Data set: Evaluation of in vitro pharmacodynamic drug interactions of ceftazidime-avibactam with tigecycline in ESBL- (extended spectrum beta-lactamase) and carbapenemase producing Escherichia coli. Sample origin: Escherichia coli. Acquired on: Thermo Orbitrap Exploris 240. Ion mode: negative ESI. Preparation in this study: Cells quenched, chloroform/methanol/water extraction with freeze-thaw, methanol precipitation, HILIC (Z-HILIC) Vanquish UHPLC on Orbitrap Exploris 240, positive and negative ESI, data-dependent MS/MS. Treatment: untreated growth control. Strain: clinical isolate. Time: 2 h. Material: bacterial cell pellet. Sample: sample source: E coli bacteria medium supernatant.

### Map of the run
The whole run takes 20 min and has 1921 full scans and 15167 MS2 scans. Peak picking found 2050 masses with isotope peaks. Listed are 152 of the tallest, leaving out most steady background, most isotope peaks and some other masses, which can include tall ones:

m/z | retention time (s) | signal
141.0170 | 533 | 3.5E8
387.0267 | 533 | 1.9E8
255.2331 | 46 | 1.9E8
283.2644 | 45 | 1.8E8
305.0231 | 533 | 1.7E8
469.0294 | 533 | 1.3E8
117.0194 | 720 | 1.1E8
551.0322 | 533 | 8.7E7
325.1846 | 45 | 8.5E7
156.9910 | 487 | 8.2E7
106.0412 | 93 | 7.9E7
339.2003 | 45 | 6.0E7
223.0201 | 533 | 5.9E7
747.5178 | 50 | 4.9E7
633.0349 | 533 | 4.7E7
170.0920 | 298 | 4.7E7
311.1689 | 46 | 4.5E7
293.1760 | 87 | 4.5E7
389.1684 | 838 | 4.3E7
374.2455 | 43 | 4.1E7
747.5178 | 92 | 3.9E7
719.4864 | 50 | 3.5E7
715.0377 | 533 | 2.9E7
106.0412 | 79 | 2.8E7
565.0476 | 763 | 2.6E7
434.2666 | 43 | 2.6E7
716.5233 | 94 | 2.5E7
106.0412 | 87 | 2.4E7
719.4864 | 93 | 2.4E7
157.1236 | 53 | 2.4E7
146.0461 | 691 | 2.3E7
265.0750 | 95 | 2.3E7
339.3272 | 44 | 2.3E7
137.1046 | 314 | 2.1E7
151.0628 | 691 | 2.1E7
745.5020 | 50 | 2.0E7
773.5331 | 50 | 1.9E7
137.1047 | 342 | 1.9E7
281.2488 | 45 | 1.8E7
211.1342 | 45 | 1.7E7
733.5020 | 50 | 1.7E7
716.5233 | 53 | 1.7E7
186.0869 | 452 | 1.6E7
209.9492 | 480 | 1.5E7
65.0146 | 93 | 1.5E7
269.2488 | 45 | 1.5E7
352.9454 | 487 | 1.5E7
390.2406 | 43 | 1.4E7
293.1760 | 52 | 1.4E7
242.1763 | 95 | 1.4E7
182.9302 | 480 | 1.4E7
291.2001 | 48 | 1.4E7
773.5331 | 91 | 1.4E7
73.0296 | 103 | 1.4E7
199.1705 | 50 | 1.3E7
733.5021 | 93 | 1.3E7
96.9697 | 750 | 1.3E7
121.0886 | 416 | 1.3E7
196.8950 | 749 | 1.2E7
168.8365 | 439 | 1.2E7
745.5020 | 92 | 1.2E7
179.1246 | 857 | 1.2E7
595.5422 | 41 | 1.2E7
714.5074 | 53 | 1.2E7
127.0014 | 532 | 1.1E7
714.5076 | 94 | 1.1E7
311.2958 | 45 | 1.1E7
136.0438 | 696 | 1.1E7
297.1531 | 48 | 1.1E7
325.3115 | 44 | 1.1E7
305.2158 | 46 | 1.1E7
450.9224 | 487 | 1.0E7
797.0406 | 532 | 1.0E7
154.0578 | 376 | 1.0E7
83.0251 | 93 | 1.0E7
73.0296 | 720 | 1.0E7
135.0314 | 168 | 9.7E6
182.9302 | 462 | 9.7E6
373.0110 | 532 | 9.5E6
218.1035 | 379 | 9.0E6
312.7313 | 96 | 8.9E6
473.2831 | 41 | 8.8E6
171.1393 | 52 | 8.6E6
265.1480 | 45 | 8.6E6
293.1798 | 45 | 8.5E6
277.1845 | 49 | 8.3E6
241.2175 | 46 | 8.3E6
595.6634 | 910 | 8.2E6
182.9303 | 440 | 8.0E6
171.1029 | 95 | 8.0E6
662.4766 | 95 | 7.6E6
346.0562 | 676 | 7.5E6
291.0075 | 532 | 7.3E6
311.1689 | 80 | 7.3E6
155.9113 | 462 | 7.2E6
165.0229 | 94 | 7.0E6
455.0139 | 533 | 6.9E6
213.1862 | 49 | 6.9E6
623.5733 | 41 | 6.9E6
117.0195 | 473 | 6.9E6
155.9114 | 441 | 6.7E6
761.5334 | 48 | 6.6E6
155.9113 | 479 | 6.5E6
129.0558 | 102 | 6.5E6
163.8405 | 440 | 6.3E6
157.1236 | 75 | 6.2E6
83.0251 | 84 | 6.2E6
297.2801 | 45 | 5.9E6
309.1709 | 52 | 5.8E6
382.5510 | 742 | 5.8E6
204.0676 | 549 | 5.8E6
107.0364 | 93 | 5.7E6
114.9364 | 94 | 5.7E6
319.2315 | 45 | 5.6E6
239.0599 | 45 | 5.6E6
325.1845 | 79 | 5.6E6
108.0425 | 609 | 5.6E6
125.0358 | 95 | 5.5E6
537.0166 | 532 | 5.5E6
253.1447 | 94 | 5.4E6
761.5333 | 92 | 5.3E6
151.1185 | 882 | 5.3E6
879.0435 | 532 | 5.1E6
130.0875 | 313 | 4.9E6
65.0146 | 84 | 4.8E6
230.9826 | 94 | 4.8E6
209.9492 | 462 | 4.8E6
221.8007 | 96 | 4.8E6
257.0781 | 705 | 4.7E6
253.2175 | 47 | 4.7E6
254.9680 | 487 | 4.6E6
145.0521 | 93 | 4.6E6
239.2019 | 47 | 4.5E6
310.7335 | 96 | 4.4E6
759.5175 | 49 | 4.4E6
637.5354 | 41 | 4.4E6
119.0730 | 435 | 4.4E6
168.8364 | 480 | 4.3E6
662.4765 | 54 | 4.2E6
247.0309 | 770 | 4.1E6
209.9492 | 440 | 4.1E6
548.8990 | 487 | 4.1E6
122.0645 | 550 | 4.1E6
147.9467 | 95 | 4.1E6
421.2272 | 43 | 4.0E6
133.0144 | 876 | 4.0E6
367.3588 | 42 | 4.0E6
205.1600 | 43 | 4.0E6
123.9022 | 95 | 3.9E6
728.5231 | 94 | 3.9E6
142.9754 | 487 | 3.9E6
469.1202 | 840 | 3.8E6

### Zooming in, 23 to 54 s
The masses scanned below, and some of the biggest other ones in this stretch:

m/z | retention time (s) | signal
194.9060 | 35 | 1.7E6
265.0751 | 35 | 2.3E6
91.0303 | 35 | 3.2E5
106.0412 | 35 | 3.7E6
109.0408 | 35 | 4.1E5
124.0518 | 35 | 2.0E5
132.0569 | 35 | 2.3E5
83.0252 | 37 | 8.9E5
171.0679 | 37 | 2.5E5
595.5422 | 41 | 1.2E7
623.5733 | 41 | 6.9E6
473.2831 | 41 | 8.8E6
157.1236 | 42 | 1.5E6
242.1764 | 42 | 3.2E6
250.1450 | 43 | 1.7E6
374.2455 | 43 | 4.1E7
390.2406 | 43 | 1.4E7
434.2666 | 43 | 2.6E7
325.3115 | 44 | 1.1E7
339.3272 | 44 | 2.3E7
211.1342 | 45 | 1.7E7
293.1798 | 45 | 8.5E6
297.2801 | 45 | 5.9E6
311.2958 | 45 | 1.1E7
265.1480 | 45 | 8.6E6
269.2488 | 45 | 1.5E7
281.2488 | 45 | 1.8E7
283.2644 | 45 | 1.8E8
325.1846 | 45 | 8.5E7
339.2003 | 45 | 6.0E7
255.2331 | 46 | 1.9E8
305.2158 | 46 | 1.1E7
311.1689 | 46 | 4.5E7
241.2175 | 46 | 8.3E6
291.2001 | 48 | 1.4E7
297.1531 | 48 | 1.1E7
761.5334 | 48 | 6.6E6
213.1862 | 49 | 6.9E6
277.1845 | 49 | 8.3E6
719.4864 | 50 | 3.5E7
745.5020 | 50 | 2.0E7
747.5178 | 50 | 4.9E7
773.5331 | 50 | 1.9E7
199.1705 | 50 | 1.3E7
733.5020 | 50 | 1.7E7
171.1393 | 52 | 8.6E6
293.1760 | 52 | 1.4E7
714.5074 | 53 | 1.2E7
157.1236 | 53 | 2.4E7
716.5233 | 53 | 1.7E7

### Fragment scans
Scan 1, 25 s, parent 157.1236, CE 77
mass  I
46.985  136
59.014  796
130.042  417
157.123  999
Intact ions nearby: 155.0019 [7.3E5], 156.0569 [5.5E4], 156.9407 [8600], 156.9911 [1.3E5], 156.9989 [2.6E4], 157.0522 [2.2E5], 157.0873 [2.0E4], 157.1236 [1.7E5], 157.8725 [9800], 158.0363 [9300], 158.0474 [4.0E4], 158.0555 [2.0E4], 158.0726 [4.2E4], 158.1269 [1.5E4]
Ion formula C9H17O2-; adduct and structure open.
Peaks: 59.014: C2H3O2- loss of C7H14; 157.123: C9H17O2- (precursor)

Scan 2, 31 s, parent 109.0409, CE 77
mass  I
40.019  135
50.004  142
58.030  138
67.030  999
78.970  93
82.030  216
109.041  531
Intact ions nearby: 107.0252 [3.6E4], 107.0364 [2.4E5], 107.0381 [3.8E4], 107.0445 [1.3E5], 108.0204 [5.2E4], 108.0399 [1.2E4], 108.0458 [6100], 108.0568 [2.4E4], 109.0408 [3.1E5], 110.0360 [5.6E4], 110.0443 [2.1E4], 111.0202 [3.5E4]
Likely formula C5H6N2O ([M-H]-, ion C5H5N2O-).
Peaks: 40.019: C2H2N- loss of C3H3NO; 50.004: C3N- loss of C2H5NO; 67.030: C3H3N2- loss of C2H2O; 82.030: C4H4NO- loss of HCN; 109.041: C5H5N2O- (precursor)
Candidates for C5H6N2O [M-H]-, with the chance of each: N-[(Z)-2-cyanoethenyl]acetamide, CC(=O)NC=CC#N (36%); N-(1-cyanoethenyl)acetamide, C=C(C#N)NC(C)=O (12%); 1-Acetylimidazole, CC(=O)n1ccnc1 (4%); none of these (48%)

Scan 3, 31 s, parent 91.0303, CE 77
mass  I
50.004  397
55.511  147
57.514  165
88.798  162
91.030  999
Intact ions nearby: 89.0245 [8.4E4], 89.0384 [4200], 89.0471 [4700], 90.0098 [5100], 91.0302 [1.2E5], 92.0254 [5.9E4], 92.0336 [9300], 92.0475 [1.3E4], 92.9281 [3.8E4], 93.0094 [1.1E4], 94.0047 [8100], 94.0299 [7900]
Ion formula C5H3N2-; adduct and structure open. This scan alone may not settle the call.

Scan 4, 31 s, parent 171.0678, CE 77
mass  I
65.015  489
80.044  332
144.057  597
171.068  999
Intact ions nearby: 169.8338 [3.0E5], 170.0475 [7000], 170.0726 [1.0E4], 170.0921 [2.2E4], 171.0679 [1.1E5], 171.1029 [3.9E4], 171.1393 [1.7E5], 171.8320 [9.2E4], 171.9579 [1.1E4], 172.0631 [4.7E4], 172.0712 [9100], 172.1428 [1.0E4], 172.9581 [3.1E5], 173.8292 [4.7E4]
Likely formula C9H8N4 ([M-H]-, ion C9H7N4-).
Peaks: 65.015: C3HN2-; 144.057: C8H6N3- loss of HCN; 171.068: C9H7N4- (precursor)

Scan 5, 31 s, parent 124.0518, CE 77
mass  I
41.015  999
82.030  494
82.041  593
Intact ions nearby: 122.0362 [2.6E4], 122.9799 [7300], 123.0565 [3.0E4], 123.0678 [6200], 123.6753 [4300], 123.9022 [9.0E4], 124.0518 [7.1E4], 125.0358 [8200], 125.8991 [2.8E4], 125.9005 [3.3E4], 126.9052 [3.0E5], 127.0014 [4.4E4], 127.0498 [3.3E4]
Ion formula C5H6N3O-; adduct and structure open.
Peaks: 82.030: C4H4NO- loss of CH2N2; 82.041: C3H4N3- loss of C2H2O

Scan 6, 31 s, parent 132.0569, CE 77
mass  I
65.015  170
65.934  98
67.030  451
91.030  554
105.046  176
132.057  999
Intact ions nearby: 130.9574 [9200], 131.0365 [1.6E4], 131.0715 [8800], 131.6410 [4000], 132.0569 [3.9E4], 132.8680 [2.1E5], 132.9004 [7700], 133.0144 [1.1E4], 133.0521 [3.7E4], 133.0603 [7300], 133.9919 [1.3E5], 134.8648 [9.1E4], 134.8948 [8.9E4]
Likely formula C7H7N3 ([M-H]-, ion C7H6N3-).
Peaks: 65.015: C3HN2- loss of C4H5N; 67.030: C3H3N2- loss of C4H3N; 91.030: C5H3N2- loss of C2H3N; 105.046: C6H5N2- loss of HCN; 132.057: C7H6N3- (precursor)
Candidates for C7H7N3 [M-H]-, with the chance of each: imidazo[1,2-a]pyridin-5-amine, Nc1cccc2nccn12 (9%); 1-(1H-pyrrol-2-yl)imidazole, c1c[nH]c(-n2ccnc2)c1 (8%); 1-(1H-pyrrol-3-yl)imidazole, c1cn(-c2cc[nH]c2)cn1 (3%); none of these (80%)

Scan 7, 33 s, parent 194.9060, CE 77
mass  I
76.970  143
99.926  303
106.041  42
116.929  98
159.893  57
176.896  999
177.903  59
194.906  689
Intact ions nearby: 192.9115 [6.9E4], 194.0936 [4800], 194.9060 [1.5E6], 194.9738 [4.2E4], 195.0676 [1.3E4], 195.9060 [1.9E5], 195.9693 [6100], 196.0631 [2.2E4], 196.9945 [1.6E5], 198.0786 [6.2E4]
Reads as inorganic or metal-containing ion.

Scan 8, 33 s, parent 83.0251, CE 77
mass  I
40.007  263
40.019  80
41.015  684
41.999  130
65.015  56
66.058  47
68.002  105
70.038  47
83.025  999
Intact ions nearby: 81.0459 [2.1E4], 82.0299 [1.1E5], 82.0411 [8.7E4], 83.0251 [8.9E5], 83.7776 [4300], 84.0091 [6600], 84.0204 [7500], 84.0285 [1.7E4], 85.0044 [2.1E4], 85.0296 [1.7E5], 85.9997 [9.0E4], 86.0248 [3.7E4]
Likely formula C3H4N2O ([M-H]-, ion C3H3N2O-).
Peaks: 40.019: C2H2N- loss of HNCO; 41.999: CNO- loss of C2H3N; 65.015: C3HN2- loss of H2O; 68.002: C2N2O-•; 83.025: C3H3N2O- (precursor)
Candidates for C3H4N2O [M-H]-, with the chance of each: N-cyanoacetamide, CC(=O)NC#N (25%); none of these (75%)

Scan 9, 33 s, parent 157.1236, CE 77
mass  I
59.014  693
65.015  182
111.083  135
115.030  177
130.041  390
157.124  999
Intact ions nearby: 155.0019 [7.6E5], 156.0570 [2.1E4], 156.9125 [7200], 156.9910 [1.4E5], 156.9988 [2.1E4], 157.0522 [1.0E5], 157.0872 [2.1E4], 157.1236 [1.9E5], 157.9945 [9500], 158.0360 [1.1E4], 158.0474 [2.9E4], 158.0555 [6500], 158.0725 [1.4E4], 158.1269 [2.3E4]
Likely formula C9H18O2 ([M-H]-, ion C9H17O2-). The spectrum may be mixed.

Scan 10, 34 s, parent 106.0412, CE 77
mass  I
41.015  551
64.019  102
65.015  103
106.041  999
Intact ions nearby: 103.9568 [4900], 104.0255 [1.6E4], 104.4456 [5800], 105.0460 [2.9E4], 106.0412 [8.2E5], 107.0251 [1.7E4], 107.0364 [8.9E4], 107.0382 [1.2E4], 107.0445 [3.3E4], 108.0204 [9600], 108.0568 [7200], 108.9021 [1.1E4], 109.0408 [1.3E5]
Likely formula C5H5N3 ([M-H]-, ion C5H4N3-).
Peaks: 64.019: C4H2N- loss of CH2N2; 65.015: C3HN2- loss of C2H3N; 106.041: C5H4N3- (precursor)
Candidates for C5H5N3 [M-H]-, with the chance of each: 5-ethynyl-1H-imidazol-2-amine, C#Cc1cnc(N)[nH]1 (11%); CC(CC#N)=NC#N (in silico) (4%); none of these (85%)

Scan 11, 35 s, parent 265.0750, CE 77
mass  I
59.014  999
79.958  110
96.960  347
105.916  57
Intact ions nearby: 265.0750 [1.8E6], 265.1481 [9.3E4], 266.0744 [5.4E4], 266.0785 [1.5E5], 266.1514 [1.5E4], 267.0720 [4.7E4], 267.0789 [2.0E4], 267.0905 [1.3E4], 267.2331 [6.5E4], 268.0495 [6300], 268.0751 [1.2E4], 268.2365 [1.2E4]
Ion formula probably C10H17O6S-. This scan alone may not settle the call.
Peaks: 59.014: C2H3O2-; 96.960: HO4S-

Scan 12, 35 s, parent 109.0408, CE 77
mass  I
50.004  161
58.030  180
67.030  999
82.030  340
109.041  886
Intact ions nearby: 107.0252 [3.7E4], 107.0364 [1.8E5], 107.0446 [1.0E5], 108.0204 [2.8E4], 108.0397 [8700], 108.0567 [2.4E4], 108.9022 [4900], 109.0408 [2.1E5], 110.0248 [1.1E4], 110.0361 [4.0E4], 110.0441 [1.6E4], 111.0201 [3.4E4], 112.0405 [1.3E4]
Likely formula C5H6N2O ([M-H]-, ion C5H5N2O-).
Peaks: 50.004: C3N- loss of C2H5NO; 67.030: C3H3N2- loss of C2H2O; 82.030: C4H4NO- loss of HCN; 109.041: C5H5N2O- (precursor)
Candidates for C5H6N2O [M-H]-, with the chance of each: N-[(Z)-2-cyanoethenyl]acetamide, CC(=O)NC=CC#N (36%); N-(1-cyanoethenyl)acetamide, C=C(C#N)NC(C)=O (12%); 1-Acetylimidazole, CC(=O)n1ccnc1 (4%); none of these (48%)

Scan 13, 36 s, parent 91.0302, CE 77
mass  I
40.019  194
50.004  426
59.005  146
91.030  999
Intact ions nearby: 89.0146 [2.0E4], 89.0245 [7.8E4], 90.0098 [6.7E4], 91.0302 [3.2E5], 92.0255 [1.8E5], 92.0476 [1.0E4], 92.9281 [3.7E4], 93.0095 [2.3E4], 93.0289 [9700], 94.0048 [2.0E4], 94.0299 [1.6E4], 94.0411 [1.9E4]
Ion formula C5H3N2-; adduct and structure open.
Peaks: 50.004: C3N- loss of C2H3N; 91.030: C5H3N2- (precursor)

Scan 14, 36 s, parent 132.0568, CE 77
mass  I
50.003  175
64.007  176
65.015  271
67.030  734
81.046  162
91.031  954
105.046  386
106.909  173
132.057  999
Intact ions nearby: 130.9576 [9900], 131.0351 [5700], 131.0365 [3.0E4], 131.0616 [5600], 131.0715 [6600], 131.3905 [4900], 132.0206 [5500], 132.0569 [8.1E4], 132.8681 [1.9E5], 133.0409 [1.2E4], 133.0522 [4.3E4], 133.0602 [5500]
Likely formula C7H7N3 ([M-H]-, ion C7H6N3-).
Peaks: 50.003: C3N- loss of C4H6N2; 64.007: C3N2-•; 65.015: C3HN2- loss of C4H5N; 67.030: C3H3N2- loss of C4H3N; 91.031: C5H3N2- loss of C2H3N; 105.046: C6H5N2- loss of HCN; 132.057: C7H6N3- (precursor)
Candidates for C7H7N3 [M-H]-, with the chance of each: imidazo[1,2-a]pyridin-5-amine, Nc1cccc2nccn12 (9%); 1-(1H-pyrrol-2-yl)imidazole, c1c[nH]c(-n2ccnc2)c1 (8%); 1-(1H-pyrrol-3-yl)imidazole, c1cn(-c2cc[nH]c2)cn1 (3%); none of these (80%)

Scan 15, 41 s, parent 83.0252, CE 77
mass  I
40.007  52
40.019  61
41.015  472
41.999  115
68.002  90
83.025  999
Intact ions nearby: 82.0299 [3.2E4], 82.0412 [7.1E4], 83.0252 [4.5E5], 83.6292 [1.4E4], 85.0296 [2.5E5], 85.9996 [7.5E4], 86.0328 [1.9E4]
Likely formula C3H4N2O ([M-H]-, ion C3H3N2O-).
Peaks: 40.019: C2H2N- loss of HNCO; 41.999: CNO- loss of C2H3N; 68.002: C2N2O-•; 83.025: C3H3N2O- (precursor)
Candidates for C3H4N2O [M-H]-, with the chance of each: N-cyanoacetamide, CC(=O)NC#N (25%); none of these (75%)

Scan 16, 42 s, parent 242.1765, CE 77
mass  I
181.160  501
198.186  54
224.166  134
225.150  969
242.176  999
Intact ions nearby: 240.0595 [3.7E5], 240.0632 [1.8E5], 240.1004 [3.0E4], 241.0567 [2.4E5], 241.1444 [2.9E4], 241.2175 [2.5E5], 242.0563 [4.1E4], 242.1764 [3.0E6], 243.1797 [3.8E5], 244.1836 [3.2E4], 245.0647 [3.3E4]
Likely formula C13H25NO3 ([M-H]-, ion C13H24NO3-). Class: Fatty Acyls.
Peaks: 181.160: C12H21O- loss of CH3NO2; 198.186: C12H24NO- loss of CO2; 224.166: C13H22NO2- loss of H2O; 225.150: C13H21O3- loss of NH3; 242.176: C13H24NO3- (precursor)
Candidates for C13H25NO3 [M-H]-, with the chance of each: 13-amino-13-oxotridecanoic acid, NC(=O)CCCCCCCCCCCC(=O)O (in silico) (17%); none of these (83%)

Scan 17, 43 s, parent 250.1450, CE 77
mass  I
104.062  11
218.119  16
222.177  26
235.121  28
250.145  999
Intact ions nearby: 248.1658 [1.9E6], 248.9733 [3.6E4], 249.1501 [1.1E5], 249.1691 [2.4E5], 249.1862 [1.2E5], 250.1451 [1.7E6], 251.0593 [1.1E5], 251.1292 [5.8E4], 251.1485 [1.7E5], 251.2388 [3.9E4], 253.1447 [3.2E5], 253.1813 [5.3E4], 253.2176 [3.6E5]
Ion formula probably C14H20NO3-.
Peaks: 218.119: C13H16NO2- loss of CH4O; 235.121: C13H17NO3-•; 250.145: C14H20NO3- (precursor)

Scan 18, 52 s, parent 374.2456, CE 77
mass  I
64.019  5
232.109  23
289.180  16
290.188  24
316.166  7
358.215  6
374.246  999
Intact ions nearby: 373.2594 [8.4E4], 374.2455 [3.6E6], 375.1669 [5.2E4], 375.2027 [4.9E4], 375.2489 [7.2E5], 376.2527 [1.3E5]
[M-H]- of C21H33N3O3; best candidate, uncertain: CC(C)(C)C(=O)Nc1cc(NC(=O)C(C)(C)C)cc(NC(=O)C(C)(C)C)c1. Class: Benzene and substituted derivatives.
Peaks: 64.019: C4H2N-; 232.109: C12H14N3O2-; 289.180: C16H23N3O2-•; 290.188: C16H24N3O2- loss of C5H8O; 316.166: C17H22N3O3- loss of C4H10; 358.215: C20H28N3O3- loss of CH4; 374.246: C21H32N3O3- (precursor)
Candidates for C21H33N3O3 [M-H]-, with the chance of each: CC(C)(C)C(=O)Nc1cc(NC(=O)C(C)(C)C)cc(NC(=O)C(C)(C)C)c1 (64%); CC(C)(C)C(=O)Nc1ccc(NC(=O)C(C)(C)C)c(NC(=O)C(C)(C)C)c1 (3%); none of these (33%)

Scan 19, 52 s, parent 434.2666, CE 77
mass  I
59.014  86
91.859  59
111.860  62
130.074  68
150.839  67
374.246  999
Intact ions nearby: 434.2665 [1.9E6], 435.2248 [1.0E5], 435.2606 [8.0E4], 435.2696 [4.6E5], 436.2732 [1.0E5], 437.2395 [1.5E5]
Elutes with scan 18, and the two masses fit one molecule, C21H33N3O3, as [M-H]- there and [M+CH3COO]- here. That would make the ion C23H36N3O5-.

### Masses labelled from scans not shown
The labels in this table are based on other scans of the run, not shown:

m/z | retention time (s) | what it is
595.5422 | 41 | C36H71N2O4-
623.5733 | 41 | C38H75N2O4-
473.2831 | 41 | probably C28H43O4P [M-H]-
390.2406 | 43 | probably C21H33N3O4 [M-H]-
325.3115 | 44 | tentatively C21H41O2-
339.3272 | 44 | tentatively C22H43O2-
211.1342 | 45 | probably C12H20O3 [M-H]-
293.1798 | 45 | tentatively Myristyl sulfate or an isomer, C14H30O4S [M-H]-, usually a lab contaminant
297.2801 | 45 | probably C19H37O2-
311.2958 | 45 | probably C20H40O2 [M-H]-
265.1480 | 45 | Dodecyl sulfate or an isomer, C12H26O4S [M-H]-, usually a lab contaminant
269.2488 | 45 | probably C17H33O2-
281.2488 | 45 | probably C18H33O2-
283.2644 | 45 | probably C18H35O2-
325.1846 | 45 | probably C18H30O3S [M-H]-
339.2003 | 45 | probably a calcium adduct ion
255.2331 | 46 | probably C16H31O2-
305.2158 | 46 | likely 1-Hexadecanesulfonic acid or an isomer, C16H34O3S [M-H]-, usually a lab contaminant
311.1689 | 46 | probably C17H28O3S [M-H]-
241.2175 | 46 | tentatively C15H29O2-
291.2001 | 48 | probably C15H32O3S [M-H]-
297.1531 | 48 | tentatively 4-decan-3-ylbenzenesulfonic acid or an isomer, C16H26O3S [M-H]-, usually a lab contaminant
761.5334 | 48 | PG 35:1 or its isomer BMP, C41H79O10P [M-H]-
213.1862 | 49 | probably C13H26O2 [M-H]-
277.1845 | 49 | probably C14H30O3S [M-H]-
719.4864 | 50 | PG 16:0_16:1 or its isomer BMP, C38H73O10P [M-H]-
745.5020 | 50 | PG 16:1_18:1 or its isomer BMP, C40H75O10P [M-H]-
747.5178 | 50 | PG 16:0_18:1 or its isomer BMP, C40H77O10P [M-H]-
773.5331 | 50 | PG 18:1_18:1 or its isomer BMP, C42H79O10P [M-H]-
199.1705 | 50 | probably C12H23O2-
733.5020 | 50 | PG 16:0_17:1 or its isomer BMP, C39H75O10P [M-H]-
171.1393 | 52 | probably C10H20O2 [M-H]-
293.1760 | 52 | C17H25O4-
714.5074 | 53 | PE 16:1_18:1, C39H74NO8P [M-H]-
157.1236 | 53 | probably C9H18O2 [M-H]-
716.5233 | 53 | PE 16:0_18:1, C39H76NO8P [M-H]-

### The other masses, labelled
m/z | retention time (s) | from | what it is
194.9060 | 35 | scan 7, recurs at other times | probably an inorganic or metal-containing ion (perhaps background, or a peak's tail)
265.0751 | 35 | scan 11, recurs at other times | tentatively C10H17O6S- (perhaps background, or a peak's tail)
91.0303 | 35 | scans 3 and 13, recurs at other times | probably C5H3N2- (perhaps background, or a peak's tail)
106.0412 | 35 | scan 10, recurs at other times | probably C5H5N3 [M-H]- (perhaps background, or a peak's tail)
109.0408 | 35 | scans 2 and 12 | probably C5H6N2O [M-H]-
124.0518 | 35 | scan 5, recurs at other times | C5H6N3O- (perhaps background, or a peak's tail)
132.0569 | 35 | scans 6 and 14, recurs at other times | probably C7H7N3 [M-H]- (perhaps background, or a peak's tail)
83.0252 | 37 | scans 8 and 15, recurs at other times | probably C3H4N2O [M-H]- (perhaps background, or a peak's tail)
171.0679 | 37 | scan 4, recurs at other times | probably C9H8N4 [M-H]- (perhaps background, or a peak's tail)
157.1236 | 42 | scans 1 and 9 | probably C9H18O2 [M-H]- (the spectrum may be mixed)
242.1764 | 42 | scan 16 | probably C13H25NO3 [M-H]-
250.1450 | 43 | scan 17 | tentatively C14H20NO3-
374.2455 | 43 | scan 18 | tentatively CC(C)(C)C(=O)Nc1cc(NC(=O)C(C)(C)C)cc(NC(=O)C(C)(C)C)c1, C21H33N3O3 [M-H]-, usually a lab contaminant
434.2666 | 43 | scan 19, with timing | probably [M+CH3COO]- of the molecule that gives 374.2455 (C21H33N3O3), usually a lab contaminant

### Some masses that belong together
- At 43 s, 2 masses probably come from one molecule, tentatively CC(C)(C)C(=O)Nc1cc(NC(=O)C(C)(C)C)cc(NC(=O)C(C)(C)C)c1 (C21H33N3O3), usually a lab contaminant: 374.2455 [M-H]- and 434.2666 [M+CH3COO]-.